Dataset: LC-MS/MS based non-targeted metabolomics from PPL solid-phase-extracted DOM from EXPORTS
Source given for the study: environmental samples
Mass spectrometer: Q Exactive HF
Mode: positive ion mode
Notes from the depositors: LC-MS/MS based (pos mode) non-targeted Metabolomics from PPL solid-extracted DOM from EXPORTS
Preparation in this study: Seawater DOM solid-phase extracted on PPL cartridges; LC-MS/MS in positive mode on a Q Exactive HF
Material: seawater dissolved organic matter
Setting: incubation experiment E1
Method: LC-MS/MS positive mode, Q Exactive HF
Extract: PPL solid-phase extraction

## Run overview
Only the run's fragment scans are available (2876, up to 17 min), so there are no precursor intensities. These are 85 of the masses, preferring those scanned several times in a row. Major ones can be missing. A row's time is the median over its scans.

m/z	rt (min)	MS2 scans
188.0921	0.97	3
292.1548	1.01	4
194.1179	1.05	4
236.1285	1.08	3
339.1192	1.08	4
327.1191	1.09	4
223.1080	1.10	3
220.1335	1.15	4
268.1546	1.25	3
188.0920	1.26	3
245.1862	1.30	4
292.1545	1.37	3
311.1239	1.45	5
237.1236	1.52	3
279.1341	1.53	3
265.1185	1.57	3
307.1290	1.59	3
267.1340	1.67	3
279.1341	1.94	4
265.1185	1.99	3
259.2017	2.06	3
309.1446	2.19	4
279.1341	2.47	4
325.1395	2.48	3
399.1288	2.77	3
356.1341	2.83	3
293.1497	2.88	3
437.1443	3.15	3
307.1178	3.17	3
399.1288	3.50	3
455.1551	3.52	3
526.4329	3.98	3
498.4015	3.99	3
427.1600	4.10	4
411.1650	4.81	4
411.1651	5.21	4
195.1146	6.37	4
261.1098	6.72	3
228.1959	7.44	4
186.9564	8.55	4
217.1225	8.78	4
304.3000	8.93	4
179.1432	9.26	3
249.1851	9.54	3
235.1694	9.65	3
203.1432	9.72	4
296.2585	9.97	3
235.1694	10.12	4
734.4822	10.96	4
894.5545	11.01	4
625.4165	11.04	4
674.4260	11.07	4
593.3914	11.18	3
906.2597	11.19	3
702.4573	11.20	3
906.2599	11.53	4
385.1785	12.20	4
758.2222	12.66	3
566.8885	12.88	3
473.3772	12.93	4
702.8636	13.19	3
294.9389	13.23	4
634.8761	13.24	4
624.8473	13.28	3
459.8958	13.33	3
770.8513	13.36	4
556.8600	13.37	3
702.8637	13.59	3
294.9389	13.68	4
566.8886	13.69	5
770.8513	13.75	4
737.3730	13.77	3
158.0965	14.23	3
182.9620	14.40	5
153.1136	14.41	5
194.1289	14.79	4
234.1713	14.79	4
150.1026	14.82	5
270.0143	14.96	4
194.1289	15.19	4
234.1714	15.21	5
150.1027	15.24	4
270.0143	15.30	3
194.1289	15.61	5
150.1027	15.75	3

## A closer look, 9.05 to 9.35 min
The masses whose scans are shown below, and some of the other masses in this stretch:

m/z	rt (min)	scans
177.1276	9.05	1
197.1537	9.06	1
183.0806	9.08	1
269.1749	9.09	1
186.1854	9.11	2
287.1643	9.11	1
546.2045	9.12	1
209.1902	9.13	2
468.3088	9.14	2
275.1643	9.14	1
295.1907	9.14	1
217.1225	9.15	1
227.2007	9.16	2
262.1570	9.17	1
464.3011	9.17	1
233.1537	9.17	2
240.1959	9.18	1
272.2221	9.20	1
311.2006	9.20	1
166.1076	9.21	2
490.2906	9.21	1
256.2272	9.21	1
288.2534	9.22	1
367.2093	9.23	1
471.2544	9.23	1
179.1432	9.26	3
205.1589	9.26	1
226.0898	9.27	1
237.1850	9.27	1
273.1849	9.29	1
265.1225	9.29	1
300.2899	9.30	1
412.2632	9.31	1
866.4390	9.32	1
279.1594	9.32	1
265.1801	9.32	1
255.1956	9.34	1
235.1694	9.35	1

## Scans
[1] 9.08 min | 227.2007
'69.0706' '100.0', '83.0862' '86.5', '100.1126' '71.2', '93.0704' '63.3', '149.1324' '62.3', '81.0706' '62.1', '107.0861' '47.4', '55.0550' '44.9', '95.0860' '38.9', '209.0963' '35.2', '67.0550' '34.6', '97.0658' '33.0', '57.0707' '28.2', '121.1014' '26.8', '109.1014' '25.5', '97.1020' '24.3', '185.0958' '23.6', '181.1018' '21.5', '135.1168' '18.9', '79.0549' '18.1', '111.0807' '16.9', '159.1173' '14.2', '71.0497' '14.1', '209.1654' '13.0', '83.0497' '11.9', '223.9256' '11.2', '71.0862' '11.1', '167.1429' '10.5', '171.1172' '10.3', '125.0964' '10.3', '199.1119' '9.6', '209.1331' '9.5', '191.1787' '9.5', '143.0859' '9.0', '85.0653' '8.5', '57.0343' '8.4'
The ion is C14H27O2+. Confidence 1.00.
Peaks:
55.0550 = C4H7+
57.0343 = C3H5O+
57.0707 = C4H9+
67.0550 = C5H7+
69.0706 = C5H9+
71.0497 = C4H7O+
71.0862 = C5H11+
79.0549 = C6H7+
81.0706 = C6H9+
83.0497 = C5H7O+
83.0862 = C6H11+
85.0653 = C5H9O+
93.0704 = C7H9+
95.0860 = C7H11+
97.0658 = C6H9O+
97.1020 = C7H13+
107.0861 = C8H11+
109.1014 = C8H13+
111.0807 = C7H11O+
121.1014 = C9H13+
125.0964 = C8H13O+
149.1324 = C11H17+
167.1429 = C11H19O+ (loss of C3H8O)

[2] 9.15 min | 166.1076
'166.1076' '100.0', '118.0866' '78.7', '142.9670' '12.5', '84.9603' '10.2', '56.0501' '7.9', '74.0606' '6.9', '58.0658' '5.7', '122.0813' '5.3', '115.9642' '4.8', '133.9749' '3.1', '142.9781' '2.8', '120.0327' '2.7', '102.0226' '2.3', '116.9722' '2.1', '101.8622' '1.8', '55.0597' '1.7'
The ion is C6H16NO4+. Confidence 0.93.
Peaks:
56.0501 = C3H6N+
58.0658 = C3H8N+
74.0606 = C3H8NO+ (loss of C3H8O3)
118.0866 = C5H12NO2+ (loss of CH4O2)
122.0813 = C4H12NO3+ (loss of C2H4O)
166.1076 = precursor
Ranked candidates for C6H15NO4 [M+H]+:
2-hydroxy-N,N-bis(2-hydroxyethyl)ethanamine oxide, [O-][N+](CCO)(CCO)CCO (48%)
not listed (52%)

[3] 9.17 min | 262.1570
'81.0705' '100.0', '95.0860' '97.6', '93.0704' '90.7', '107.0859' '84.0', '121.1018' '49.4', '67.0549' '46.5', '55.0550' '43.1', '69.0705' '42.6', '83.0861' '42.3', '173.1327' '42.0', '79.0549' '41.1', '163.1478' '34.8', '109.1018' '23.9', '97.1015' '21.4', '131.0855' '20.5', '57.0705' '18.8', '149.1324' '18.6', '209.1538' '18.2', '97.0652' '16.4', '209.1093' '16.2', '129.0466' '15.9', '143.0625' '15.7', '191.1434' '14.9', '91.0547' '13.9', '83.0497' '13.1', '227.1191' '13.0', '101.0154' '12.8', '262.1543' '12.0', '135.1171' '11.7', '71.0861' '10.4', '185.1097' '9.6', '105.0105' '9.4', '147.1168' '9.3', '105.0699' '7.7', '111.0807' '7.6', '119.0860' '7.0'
Low-mass fragments fit 173.1327 C13H17+, 135.1171 C10H15+, 121.1018 C9H13+, 119.0860 C9H11+, 111.0807 C7H11O+, 109.1018 C8H13+, 107.0859 C8H11+, 105.0699 C8H9+, 97.1015 C7H13+, 97.0652 C6H9O+, 95.0860 C7H11+, 93.0704 C7H9+, 91.0547 C7H7+, 83.0861 C6H11+, 83.0497 C5H7O+, 81.0705 C6H9+, 79.0549 C6H7+, 71.0861 C5H11+, 69.0705 C5H9+, 67.0549 C5H7+, 57.0705 C4H9+. No formula scored well. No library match.

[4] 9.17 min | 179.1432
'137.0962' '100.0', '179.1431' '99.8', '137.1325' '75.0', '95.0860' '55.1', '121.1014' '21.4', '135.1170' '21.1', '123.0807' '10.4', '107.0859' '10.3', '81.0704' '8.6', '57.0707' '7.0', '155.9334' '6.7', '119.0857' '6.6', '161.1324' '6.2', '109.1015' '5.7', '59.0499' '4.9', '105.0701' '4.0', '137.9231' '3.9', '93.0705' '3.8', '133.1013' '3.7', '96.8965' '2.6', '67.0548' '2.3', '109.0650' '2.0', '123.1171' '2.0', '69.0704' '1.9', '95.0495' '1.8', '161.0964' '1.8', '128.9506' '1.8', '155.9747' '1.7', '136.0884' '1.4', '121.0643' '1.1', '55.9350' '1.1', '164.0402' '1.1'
Ion C12H19O+, likely [M+H]+ of C12H18O; structure open. Confidence 0.75.
Peaks:
57.0707 = C4H9+
59.0499 = C3H7O+
81.0704 = C6H9+ (loss of C6H10O)
95.0860 = C7H11+ (loss of C5H8O)
107.0859 = C8H11+ (loss of C4H8O)
109.1015 = C8H13+ (loss of C4H6O)
119.0857 = C9H11+ (loss of C3H8O)
121.1014 = C9H13+ (loss of C3H6O)
123.0807 = C8H11O+ (loss of C4H8)
135.1170 = C10H15+ (loss of C2H4O)
137.0962 = C9H13O+ (loss of C3H6)
137.1325 = C10H17+ (loss of C2H2O)
161.1324 = C12H17+ (loss of H2O)
179.1431 = precursor

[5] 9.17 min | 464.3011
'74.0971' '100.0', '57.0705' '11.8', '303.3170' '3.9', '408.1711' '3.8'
Ion formula probably C26H42NO6+. A better scan would help confirm this. Confidence 0.80.
Peaks:
57.0705 = C4H9+
74.0971 = C4H12N+
Ranked candidates for C26H41NO6 [M+H]+:
CC(CC(=O)NC(CO)C(=O)O)C1CCC2C3C(O)CC4CC(=O)CCC4(C)C3CCC12C (in silico) (10%)
not listed (90%)

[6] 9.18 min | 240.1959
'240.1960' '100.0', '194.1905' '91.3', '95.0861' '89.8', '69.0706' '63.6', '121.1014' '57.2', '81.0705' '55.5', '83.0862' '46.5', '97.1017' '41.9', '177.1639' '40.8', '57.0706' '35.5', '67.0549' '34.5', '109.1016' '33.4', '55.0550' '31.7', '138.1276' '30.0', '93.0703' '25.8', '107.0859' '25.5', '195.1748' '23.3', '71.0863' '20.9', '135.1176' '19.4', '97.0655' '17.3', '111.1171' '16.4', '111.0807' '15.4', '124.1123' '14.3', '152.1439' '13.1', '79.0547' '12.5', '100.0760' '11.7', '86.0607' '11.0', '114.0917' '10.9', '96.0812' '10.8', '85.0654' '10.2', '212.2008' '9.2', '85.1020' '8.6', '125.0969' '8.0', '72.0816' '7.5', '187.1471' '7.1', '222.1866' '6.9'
The ion is C14H26NO2+. Confidence 1.00.
Peaks:
55.0550 = C4H7+
57.0706 = C4H9+
67.0549 = C5H7+
69.0706 = C5H9+
71.0863 = C5H11+
72.0816 = C4H10N+
79.0547 = C6H7+
81.0705 = C6H9+
83.0862 = C6H11+
85.0654 = C5H9O+
85.1020 = C6H13+
86.0607 = C4H8NO+
93.0703 = C7H9+
95.0861 = C7H11+
96.0812 = C6H10N+
97.0655 = C6H9O+
97.1017 = C7H13+
100.0760 = C5H10NO+
107.0859 = C8H11+
109.1016 = C8H13+
111.0807 = C7H11O+
111.1171 = C8H15+
114.0917 = C6H12NO+
121.1014 = C9H13+
124.1123 = C8H14N+
125.0969 = C8H13O+
135.1176 = C10H15+
138.1276 = C9H16N+
152.1439 = C10H18N+ (loss of C4H8O2)
177.1639 = C13H21+ (loss of CH5NO2)
194.1905 = C13H24N+ (loss of CH2O2)
195.1748 = C13H23O+ (loss of CH3NO)
212.2008 = C13H26NO+ (loss of CO)
222.1866 = C14H24NO+ (loss of H2O)
240.1960 = precursor

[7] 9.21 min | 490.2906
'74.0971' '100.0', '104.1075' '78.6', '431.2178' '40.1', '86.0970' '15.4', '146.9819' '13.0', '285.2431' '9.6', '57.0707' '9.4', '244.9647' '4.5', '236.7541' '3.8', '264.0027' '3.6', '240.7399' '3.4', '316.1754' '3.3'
A weak lead: LPC 14:0, C22H46NO7P, [M+Na]+. Confidence 0.60.
Peaks:
57.0707 = C4H9+
74.0971 = C4H12N+
86.0970 = C5H12N+
104.1075 = C5H14NO+
146.9819 = C2H5NaO4P+
285.2431 = C17H33O3+
431.2178 = C19H37NaO7P+ (loss of C3H9N)

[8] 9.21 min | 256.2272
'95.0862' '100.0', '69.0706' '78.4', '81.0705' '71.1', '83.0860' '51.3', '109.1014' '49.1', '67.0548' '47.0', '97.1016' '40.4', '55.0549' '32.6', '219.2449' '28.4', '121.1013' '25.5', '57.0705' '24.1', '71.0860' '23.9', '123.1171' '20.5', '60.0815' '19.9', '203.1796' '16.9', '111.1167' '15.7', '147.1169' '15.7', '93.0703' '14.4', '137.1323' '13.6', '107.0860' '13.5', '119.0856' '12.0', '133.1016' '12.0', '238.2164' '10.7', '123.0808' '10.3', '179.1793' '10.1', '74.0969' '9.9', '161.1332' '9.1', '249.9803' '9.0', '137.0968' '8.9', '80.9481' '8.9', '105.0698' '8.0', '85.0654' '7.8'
Ion C15H30NO2+, likely [M+NH4]+ of C15H26O2; structure open. Confidence 0.86.
Peaks:
55.0549 = C4H7+
57.0705 = C4H9+
67.0548 = C5H7+
69.0706 = C5H9+
71.0860 = C5H11+
81.0705 = C6H9+
83.0860 = C6H11+
85.0654 = C5H9O+
93.0703 = C7H9+
95.0862 = C7H11+
97.1016 = C7H13+
105.0698 = C8H9+
107.0860 = C8H11+
109.1014 = C8H13+
111.1167 = C8H15+
119.0856 = C9H11+
121.1013 = C9H13+
123.0808 = C8H11O+
123.1171 = C9H15+
133.1016 = C10H13+
137.0968 = C9H13O+
137.1323 = C10H17+
161.1332 = C12H17+
179.1793 = C13H23+ (loss of C2H7NO2)
203.1796 = C15H23+ (loss of 2 H2O + NH3)

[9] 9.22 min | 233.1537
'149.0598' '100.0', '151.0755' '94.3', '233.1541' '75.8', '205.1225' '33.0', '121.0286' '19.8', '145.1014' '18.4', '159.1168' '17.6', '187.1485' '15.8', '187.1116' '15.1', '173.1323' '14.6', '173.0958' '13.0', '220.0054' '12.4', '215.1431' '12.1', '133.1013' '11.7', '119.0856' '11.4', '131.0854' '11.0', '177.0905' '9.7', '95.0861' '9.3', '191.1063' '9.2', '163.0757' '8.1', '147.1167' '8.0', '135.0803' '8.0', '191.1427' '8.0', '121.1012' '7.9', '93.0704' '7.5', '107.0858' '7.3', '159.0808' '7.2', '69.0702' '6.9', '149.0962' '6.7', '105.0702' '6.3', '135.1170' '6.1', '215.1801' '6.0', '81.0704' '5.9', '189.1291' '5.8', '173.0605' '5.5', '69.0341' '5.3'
The ion is C15H21O2+. Confidence 1.00.
Peaks:
69.0341 = C4H5O+
69.0702 = C5H9+
81.0704 = C6H9+
93.0704 = C7H9+
95.0861 = C7H11+
105.0702 = C8H9+
107.0858 = C8H11+
119.0856 = C9H11+
121.0286 = C7H5O2+
121.1012 = C9H13+
131.0854 = C10H11+
133.1013 = C10H13+
135.0803 = C9H11O+ (loss of C6H10O)
135.1170 = C10H15+ (loss of C5H6O2)
145.1014 = C11H13+ (loss of C4H8O2)
147.1167 = C11H15+ (loss of C4H6O2)
149.0598 = C9H9O2+ (loss of C6H12)
149.0962 = C10H13O+ (loss of C5H8O)
151.0755 = C9H11O2+ (loss of C6H10)
159.0808 = C11H11O+ (loss of C4H10O)
159.1168 = C12H15+ (loss of C3H6O2)
163.0757 = C10H11O2+ (loss of C5H10)
173.0958 = C12H13O+ (loss of C3H8O)
173.1323 = C13H17+ (loss of C2H4O2)
187.1116 = C13H15O+ (loss of C2H6O)
187.1485 = C14H19+ (loss of CH2O2)
205.1225 = C13H17O2+ (loss of C2H4)
215.1431 = C15H19O+ (loss of H2O)
233.1541 = precursor

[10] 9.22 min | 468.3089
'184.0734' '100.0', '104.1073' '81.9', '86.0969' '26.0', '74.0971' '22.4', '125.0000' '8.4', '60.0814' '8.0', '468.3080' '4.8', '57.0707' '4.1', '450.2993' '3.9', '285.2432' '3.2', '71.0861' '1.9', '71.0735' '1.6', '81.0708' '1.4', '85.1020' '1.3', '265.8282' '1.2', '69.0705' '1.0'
Comes out with scan 7, and the two masses fit one molecule, C22H46NO7P, as [M+Na]+ there and [M+H]+ here. Lipid: LPC 14:0 (C22H46NO7P, [M+H]+). The spectrum gives chain length, not branching or attachment site.
Peaks:
57.0707 = C4H9+
60.0814 = C3H10N+
74.0971 = C4H12N+
86.0969 = C5H12N+
104.1073 = C5H14NO+
125.0000 = C2H6O4P+
184.0734 = C5H15NO4P+
468.3080 = precursor

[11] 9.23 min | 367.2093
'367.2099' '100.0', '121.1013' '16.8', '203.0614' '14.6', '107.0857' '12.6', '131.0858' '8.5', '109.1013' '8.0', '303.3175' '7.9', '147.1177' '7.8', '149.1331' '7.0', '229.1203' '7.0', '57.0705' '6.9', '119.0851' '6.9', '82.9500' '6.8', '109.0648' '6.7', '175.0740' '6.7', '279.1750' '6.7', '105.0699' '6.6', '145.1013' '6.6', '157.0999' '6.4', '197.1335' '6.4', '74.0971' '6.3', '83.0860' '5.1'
Ion formula probably C18H32NaO6+. A better scan would help confirm this. Confidence 0.71.
Peaks:
57.0705 = C4H9+
83.0860 = C6H11+
105.0699 = C8H9+
107.0857 = C8H11+
109.0648 = C7H9O+
109.1013 = C8H13+
119.0851 = C9H11+
121.1013 = C9H13+
131.0858 = C10H11+
145.1013 = C11H13+
147.1177 = C11H15+
149.1331 = C11H17+
175.0740 = C9H12NaO2+
197.1335 = C15H17+
367.2099 = precursor

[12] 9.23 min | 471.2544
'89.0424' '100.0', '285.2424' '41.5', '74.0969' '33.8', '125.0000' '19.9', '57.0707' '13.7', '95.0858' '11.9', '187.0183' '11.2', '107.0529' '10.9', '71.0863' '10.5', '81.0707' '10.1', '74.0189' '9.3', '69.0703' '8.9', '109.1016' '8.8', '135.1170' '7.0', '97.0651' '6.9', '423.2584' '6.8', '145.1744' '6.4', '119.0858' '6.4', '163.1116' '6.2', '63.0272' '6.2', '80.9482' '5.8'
Ion formula probably C21H44O7PS+. Confidence 0.54.
Peaks:
57.0707 = C4H9+
63.0272 = C2H7S+
69.0703 = C5H9+
71.0863 = C5H11+
81.0707 = C6H9+
89.0424 = C4H9S+
95.0858 = C7H11+
97.0651 = C6H9O+
107.0529 = C4H11OS+
109.1016 = C8H13+
119.0858 = C9H11+
125.0000 = C2H6O4P+
135.1170 = C10H15+
163.1116 = C11H15O+

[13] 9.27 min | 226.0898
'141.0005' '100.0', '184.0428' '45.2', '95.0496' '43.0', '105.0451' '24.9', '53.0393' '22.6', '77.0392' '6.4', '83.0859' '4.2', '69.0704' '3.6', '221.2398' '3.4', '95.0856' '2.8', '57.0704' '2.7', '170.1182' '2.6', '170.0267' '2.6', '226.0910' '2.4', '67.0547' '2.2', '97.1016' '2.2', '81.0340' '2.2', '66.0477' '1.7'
Ion C11H16NO2S+, likely [M+H]+ of C11H15NO2S; structure open. Confidence 0.90. Likely class: Benzene and substituted derivatives.
Peaks:
53.0393 = C4H5+
77.0392 = C6H5+
83.0859 = C6H11+
95.0496 = C6H7O+
141.0005 = C6H5O2S+ (loss of C5H11N)
184.0428 = C8H10NO2S+ (loss of C3H6)
226.0910 = precursor
Ranked candidates for C11H15NO2S [M+H]+:
N-pent-4-en-2-ylbenzenesulfonamide, C=CCC(C)NS(=O)(=O)c1ccccc1 (19%)
not listed (81%)

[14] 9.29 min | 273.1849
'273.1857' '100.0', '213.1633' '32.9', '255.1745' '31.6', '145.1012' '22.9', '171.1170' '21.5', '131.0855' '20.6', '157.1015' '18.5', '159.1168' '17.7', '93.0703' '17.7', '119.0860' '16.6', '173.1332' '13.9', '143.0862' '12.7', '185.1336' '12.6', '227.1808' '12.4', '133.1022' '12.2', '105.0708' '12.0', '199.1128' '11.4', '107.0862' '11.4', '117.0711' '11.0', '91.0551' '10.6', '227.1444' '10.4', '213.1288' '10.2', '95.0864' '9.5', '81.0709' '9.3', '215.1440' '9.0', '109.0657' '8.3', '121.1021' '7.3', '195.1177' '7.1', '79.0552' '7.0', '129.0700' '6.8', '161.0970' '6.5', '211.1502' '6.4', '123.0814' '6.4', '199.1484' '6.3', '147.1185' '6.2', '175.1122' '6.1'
The ion is C18H25O2+. Confidence 1.00.
Peaks:
79.0552 = C6H7+
81.0709 = C6H9+
91.0551 = C7H7+
93.0703 = C7H9+
95.0864 = C7H11+
105.0708 = C8H9+
107.0862 = C8H11+
109.0657 = C7H9O+
117.0711 = C9H9+
119.0860 = C9H11+
121.1021 = C9H13+
123.0814 = C8H11O+
129.0700 = C10H9+
131.0855 = C10H11+
133.1022 = C10H13+
143.0862 = C11H11+
145.1012 = C11H13+
157.1015 = C12H13+
159.1168 = C12H15+
161.0970 = C11H13O+
171.1170 = C13H15+
173.1332 = C13H17+
175.1122 = C12H15O+ (loss of C6H10O)
185.1336 = C14H17+ (loss of C4H8O2)
195.1177 = C15H15+
199.1128 = C14H15O+ (loss of C4H10O)
199.1484 = C15H19+ (loss of C3H6O2)
213.1288 = C15H17O+ (loss of C3H8O)
215.1440 = C15H19O+ (loss of C3H6O)
227.1444 = C16H19O+ (loss of C2H6O)
227.1808 = C17H23+ (loss of CH2O2)
255.1745 = C18H23O+ (loss of H2O)
273.1857 = precursor

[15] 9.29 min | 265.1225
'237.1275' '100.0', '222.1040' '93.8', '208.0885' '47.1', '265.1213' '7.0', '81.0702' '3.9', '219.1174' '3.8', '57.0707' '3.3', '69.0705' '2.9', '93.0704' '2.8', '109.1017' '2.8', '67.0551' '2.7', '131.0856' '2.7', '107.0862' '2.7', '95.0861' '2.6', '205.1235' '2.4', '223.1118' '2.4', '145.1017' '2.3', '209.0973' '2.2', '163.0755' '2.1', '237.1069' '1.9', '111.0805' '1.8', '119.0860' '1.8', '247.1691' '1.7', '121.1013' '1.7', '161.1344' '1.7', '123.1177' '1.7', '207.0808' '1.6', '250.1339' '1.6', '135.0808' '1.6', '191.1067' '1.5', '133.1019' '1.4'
The ion is C18H17O2+. Confidence 0.99.
Peaks:
208.0885 = C15H12O+•
222.1040 = C16H14O+•
237.1275 = C17H17O+ (loss of CO)
265.1213 = precursor

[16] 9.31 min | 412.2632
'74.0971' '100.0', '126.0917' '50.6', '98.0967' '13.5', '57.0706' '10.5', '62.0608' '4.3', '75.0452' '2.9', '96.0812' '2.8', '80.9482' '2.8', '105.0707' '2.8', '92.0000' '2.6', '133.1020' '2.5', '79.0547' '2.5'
Ranked ion formulas (unconfirmed): C21H38N3O3S+ 0.50; C29H34NO+ 0.50. If right, neutral C21H37N3O3S, [M+H]+. If C21H38N3O3S+: assigned ions: 126.0917 C7H12NO+, 98.0967 C6H12N+, 74.0971 C4H12N+, 62.0608 C2H8NO+, 57.0706 C4H9+. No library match.

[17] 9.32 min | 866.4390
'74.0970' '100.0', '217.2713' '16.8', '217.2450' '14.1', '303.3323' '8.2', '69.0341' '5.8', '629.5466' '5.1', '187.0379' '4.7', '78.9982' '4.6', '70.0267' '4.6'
Low-mass fragments fit 74.0970 C4H12N+, 69.0341 C4H5O+. No formula scored well. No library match.

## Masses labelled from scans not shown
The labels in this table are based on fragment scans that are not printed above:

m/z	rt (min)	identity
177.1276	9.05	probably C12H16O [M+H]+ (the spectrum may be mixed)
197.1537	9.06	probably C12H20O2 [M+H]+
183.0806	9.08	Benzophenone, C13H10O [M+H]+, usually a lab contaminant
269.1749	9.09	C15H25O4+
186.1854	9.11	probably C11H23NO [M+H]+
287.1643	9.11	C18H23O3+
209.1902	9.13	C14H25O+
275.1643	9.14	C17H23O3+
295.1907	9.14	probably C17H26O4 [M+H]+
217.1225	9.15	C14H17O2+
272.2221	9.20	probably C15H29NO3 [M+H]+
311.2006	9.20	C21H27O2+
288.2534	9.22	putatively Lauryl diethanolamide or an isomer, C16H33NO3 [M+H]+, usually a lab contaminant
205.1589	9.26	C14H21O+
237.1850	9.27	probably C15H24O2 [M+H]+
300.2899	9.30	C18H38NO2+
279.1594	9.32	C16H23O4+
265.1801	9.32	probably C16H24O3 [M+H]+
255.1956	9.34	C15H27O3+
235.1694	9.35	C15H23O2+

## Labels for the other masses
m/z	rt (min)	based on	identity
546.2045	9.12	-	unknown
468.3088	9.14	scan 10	LPC 14:0, C22H46NO7P [M+H]+
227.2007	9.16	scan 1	C14H27O2+
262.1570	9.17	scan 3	unknown
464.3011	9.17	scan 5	tentatively C26H42NO6+
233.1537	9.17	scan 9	C15H21O2+
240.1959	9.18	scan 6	C14H26NO2+
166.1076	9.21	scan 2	C6H16NO4+
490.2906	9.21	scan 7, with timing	probably [M+Na]+ of the molecule that gives 468.3088 (LPC 14:0)
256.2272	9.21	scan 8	probably C15H26O2 [M+NH4]+
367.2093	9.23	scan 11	tentatively C18H32NaO6+
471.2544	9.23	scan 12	tentatively C21H44O7PS+
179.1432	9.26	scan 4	probably C12H18O [M+H]+
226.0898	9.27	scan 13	probably C11H15NO2S [M+H]+
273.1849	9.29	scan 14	C18H25O2+
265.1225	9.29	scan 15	C18H17O2+
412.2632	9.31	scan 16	unknown
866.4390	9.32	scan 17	unknown

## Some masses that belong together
- At 9.14 min, 2 masses probably come from one molecule, LPC 14:0 (C22H46NO7P): 468.3088 [M+H]+ and 490.2906 [M+Na]+.